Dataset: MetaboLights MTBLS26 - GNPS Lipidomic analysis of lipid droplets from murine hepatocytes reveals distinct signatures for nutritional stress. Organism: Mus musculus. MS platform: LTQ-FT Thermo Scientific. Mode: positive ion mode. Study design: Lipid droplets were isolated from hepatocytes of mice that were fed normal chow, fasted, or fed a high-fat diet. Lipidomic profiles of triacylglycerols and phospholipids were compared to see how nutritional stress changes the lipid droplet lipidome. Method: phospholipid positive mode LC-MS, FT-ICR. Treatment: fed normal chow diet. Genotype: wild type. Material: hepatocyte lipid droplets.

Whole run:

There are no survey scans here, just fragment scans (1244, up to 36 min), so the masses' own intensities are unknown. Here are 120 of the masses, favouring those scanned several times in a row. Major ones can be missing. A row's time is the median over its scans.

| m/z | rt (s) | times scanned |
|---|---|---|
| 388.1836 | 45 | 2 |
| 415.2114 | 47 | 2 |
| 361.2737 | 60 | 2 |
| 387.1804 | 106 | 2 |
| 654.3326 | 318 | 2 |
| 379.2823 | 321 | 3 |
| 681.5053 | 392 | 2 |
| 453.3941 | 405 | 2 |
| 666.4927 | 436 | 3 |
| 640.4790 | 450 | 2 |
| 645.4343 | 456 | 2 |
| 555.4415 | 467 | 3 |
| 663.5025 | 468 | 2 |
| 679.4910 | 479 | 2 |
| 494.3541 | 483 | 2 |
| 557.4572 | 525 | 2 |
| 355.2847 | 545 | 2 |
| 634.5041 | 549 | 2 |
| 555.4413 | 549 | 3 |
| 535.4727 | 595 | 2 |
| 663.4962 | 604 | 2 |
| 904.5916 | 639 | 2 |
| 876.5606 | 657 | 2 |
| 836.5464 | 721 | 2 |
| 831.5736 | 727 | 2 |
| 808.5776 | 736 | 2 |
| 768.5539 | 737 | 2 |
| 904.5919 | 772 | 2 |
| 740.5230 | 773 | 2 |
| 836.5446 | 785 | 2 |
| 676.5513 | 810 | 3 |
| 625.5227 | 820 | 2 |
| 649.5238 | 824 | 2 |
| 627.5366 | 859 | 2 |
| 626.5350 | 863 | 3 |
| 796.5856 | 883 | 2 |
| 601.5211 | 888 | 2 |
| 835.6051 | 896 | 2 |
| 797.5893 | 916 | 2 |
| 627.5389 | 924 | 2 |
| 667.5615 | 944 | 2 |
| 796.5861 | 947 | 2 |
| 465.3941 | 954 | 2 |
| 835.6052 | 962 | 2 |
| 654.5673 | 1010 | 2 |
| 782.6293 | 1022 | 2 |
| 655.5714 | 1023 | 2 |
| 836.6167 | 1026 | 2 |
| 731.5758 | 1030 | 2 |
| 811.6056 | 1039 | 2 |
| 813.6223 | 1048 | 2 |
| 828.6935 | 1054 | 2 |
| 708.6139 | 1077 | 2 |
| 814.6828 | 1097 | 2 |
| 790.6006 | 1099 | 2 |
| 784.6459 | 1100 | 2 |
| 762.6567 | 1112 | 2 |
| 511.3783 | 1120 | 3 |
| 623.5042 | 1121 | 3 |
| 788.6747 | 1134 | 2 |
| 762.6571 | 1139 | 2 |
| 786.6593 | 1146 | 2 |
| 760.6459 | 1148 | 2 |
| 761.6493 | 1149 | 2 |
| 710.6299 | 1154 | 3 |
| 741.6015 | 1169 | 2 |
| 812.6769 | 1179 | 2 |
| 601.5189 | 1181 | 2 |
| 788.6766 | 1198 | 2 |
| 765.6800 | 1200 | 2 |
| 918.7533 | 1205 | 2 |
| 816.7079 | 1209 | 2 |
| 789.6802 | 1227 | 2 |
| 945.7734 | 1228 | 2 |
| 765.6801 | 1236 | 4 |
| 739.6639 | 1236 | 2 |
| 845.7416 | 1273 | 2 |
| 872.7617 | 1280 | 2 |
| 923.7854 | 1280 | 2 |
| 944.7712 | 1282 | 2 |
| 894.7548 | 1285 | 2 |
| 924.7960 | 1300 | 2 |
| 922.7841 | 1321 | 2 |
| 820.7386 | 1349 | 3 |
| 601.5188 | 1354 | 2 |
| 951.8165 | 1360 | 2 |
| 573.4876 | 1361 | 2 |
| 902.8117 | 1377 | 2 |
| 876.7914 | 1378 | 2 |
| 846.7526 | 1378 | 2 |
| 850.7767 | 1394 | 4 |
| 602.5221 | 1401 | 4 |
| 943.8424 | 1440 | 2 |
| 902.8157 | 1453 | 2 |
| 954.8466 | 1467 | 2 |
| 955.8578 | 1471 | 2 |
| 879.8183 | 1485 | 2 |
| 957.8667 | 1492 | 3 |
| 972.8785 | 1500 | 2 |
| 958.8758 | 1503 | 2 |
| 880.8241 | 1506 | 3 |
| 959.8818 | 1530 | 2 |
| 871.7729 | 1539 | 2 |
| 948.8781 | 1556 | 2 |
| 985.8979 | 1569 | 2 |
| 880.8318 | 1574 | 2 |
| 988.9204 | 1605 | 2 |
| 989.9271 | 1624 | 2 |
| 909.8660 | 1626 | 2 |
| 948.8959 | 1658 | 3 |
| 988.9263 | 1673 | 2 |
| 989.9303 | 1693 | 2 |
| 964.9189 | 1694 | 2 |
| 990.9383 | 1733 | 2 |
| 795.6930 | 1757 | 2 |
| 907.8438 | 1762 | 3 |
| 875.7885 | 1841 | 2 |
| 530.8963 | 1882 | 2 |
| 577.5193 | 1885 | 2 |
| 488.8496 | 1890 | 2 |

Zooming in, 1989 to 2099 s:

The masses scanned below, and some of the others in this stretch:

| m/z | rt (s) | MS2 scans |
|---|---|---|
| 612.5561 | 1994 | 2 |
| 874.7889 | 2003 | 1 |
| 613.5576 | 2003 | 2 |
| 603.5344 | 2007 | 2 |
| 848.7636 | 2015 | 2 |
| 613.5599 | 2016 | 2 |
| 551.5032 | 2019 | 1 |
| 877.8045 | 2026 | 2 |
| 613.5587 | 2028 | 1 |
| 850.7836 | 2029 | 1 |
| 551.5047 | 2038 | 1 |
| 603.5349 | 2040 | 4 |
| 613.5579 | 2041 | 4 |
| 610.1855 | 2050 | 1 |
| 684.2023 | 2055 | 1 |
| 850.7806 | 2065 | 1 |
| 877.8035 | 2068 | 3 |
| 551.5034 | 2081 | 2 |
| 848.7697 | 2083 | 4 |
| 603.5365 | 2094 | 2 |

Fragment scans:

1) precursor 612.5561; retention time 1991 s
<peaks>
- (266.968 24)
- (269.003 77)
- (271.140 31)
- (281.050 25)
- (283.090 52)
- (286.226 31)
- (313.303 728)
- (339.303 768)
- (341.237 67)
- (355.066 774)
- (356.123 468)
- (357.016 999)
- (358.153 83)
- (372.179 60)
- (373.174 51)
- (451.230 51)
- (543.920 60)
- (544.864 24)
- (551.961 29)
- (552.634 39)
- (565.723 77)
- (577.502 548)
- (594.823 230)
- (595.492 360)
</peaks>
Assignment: Ion formula probably C37H74NO5+. A better scan would help confirm this. Much of the strong signal is not assigned to this ion.

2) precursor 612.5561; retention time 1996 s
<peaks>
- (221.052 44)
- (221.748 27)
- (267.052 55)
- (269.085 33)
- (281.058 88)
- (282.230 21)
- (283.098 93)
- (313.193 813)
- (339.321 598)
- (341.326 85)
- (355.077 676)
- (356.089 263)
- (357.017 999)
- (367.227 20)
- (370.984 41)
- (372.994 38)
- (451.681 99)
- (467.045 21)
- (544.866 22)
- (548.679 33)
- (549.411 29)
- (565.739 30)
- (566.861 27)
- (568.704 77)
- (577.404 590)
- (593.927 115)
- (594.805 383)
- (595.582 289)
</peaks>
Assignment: Ion formula probably C37H74NO5+. A better scan would help confirm this. Much of the strong signal is not assigned to this ion.

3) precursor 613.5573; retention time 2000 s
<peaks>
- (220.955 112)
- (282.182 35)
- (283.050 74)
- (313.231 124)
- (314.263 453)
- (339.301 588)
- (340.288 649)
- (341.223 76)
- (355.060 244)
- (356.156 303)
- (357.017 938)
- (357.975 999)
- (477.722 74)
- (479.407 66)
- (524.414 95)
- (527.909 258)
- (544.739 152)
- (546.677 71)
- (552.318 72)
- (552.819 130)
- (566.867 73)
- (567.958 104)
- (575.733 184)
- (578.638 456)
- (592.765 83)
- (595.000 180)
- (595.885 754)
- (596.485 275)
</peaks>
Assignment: Ion formula probably C37H74NO5+. The selected precursor is its M+1 isotope peak.

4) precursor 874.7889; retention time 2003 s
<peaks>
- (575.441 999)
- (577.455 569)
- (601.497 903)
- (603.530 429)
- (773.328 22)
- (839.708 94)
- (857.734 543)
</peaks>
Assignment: Ion formula probably C55H104NO6+. Much of the strong signal is not assigned to this ion.

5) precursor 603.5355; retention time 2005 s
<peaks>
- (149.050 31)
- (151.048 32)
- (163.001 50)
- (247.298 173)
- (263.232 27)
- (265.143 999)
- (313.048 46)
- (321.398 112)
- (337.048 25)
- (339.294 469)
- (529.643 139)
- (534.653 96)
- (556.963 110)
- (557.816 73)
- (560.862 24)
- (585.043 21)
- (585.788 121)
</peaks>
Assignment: Ion formula probably C39H71O4+. Much of the strong signal is not assigned to this ion.

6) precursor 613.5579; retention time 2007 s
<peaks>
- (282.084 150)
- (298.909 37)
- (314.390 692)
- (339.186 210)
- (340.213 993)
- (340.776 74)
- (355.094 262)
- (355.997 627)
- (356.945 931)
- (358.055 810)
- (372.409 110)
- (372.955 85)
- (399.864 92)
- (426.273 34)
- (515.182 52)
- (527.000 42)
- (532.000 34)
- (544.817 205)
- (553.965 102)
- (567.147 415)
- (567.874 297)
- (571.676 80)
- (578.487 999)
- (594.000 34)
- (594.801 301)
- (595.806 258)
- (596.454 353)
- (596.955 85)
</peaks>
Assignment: Ion formula probably C37H74NO5+. The selected precursor is its M+1 isotope peak.

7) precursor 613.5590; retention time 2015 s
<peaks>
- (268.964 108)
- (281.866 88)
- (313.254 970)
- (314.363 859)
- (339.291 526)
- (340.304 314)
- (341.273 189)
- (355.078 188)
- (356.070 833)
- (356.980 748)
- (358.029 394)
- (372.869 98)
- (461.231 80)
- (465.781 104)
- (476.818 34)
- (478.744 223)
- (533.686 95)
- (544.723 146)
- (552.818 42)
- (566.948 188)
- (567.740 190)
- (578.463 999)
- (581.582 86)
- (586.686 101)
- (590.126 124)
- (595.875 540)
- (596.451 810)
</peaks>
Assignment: Ion formula probably C37H74NO5+. The selected precursor is its M+1 isotope peak.

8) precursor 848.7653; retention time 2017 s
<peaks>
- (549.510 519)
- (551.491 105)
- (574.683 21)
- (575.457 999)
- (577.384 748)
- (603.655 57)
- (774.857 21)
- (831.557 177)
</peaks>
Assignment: Ion formula probably C53H102NO6+. A better scan would help confirm this. Much of the strong signal is not assigned to this ion.

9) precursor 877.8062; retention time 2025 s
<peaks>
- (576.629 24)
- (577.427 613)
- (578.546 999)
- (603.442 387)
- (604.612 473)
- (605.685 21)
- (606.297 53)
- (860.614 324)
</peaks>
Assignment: Ion formula probably C55H106NO6+. The selected precursor is its M+1 isotope peak.

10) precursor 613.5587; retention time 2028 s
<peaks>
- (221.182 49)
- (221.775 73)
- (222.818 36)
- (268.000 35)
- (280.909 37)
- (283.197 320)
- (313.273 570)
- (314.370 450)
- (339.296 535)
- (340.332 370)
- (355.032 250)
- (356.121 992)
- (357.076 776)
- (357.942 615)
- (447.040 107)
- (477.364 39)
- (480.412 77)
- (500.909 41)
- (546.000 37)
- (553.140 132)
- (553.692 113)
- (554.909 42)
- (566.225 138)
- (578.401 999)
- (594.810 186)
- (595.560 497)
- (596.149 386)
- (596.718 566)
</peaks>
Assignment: Ion formula probably C37H74NO5+. The selected precursor is its M+1 isotope peak.

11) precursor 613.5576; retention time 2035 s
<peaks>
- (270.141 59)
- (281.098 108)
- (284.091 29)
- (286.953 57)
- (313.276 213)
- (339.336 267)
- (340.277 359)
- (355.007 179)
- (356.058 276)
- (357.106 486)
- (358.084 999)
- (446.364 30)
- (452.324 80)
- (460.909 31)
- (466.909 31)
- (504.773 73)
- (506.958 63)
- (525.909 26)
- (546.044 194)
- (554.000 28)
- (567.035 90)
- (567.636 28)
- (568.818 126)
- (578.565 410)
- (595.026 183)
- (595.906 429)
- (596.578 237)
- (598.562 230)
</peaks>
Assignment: Ion formula probably C37H74NO5+. The selected precursor is its M+1 isotope peak.

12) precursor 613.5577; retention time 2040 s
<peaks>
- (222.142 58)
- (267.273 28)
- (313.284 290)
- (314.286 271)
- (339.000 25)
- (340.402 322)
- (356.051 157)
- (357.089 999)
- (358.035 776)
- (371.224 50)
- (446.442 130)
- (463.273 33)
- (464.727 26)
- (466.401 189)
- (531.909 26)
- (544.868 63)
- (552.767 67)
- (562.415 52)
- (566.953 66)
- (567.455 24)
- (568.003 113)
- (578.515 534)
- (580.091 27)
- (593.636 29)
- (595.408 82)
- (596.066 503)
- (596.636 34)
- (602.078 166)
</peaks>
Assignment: Ion formula probably C37H74NO5+. The selected precursor is its M+1 isotope peak.

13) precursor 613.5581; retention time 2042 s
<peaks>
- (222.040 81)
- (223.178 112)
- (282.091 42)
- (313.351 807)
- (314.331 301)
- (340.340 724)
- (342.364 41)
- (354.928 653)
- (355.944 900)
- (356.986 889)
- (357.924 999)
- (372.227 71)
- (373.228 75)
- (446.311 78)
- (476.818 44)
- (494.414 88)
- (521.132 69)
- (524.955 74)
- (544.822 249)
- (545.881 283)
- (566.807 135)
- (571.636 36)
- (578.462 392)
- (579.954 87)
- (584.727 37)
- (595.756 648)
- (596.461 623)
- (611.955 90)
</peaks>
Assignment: Ion formula probably C37H74NO5+. The selected precursor is its M+1 isotope peak.

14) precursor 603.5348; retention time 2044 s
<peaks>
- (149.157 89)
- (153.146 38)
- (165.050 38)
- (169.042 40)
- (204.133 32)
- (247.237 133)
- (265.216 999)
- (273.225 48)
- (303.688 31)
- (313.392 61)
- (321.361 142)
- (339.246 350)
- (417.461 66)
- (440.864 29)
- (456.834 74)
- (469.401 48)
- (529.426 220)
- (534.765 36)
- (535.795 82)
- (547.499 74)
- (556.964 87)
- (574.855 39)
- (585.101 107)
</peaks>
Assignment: Ion formula probably C39H71O4+.
Annotated peaks:
- 265.216 C17H29O2+

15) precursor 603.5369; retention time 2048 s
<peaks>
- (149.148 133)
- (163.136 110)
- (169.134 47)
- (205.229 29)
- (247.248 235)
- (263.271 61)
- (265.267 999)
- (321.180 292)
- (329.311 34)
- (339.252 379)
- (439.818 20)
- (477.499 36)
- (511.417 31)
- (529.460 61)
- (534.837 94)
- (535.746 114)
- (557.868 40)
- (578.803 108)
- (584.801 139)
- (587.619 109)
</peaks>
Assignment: Ion formula probably C39H71O4+. Much of the strong signal is not assigned to this ion.

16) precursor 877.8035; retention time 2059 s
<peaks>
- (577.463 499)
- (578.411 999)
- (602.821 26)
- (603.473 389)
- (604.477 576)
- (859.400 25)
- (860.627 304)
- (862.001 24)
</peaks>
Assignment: Ion formula probably C55H106NO6+. The selected precursor is its M+1 isotope peak.

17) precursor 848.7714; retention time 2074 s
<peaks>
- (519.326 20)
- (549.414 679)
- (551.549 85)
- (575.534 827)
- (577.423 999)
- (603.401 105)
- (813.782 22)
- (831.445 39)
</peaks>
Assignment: Ion formula probably C53H102NO6+. A better scan would help confirm this. Much of the strong signal is not assigned to this ion.

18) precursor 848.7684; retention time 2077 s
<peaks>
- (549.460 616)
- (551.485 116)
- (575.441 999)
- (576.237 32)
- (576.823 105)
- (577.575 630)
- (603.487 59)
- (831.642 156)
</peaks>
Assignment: Ion formula probably C53H102NO6+. A better scan would help confirm this. Much of the strong signal is not assigned to this ion.

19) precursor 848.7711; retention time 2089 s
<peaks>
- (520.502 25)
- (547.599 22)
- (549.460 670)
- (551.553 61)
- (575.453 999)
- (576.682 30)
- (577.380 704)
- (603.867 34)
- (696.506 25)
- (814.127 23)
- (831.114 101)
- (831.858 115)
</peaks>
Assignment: Ion formula probably C53H102NO6+. A better scan would help confirm this. Much of the strong signal is not assigned to this ion.

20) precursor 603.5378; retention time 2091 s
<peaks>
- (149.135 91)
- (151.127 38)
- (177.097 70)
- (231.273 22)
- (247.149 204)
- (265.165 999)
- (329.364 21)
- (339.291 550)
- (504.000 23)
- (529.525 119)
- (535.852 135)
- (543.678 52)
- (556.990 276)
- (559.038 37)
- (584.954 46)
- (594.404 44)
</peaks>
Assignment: Ion formula probably C39H71O4+. Much of the strong signal is not assigned to this ion.

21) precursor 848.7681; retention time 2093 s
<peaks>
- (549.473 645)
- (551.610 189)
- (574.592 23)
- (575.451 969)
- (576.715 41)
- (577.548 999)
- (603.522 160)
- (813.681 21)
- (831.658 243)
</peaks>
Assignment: Ion formula probably C53H102NO6+.
Annotated peaks:
- 551.610 C38H79O+

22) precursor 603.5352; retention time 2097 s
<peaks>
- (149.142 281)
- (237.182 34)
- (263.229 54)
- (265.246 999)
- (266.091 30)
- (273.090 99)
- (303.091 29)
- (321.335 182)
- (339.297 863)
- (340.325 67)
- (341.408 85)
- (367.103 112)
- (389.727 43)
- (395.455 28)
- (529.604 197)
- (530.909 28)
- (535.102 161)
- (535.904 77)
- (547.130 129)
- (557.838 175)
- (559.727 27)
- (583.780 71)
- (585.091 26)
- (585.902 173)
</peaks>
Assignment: Ion formula probably C39H71O4+. Much of the strong signal is not assigned to this ion.

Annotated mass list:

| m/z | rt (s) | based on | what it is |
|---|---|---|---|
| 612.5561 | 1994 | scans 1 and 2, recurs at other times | tentatively C37H74NO5+ (the spectrum may be mixed) (perhaps background, or a peak's tail) |
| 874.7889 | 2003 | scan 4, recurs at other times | tentatively C55H104NO6+ (the spectrum may be mixed) (perhaps background, or a peak's tail) |
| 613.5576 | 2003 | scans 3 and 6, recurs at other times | perhaps an isotope peak of C37H74NO5+ (perhaps background, or a peak's tail) |
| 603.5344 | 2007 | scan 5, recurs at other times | tentatively C39H71O4+ (the spectrum may be mixed) (perhaps background, or a peak's tail) |
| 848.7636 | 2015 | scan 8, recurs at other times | tentatively C53H102NO6+ (the spectrum may be mixed) (perhaps background, or a peak's tail) |
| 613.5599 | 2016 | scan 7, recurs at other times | perhaps an isotope peak of C37H74NO5+ (perhaps background, or a peak's tail) |
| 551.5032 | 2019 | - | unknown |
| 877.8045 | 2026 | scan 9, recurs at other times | perhaps an isotope peak of C55H106NO6+ (perhaps background, or a peak's tail) |
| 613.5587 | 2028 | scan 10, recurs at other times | perhaps an isotope peak of C37H74NO5+ (perhaps background, or a peak's tail) |
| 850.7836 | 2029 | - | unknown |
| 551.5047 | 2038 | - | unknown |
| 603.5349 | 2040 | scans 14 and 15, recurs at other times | tentatively C39H71O4+ (perhaps background, or a peak's tail) |
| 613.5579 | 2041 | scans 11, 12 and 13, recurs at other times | perhaps an isotope peak of C37H74NO5+ (perhaps background, or a peak's tail) |
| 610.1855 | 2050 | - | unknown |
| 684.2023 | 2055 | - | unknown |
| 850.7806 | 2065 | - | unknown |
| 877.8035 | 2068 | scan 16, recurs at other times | perhaps an isotope peak of C55H106NO6+ (perhaps background, or a peak's tail) |
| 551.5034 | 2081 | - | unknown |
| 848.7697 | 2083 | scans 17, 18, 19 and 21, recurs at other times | tentatively C53H102NO6+ (the spectrum may be mixed) (perhaps background, or a peak's tail) |
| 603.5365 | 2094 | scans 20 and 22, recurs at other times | tentatively C39H71O4+ (the spectrum may be mixed) (perhaps background, or a peak's tail) |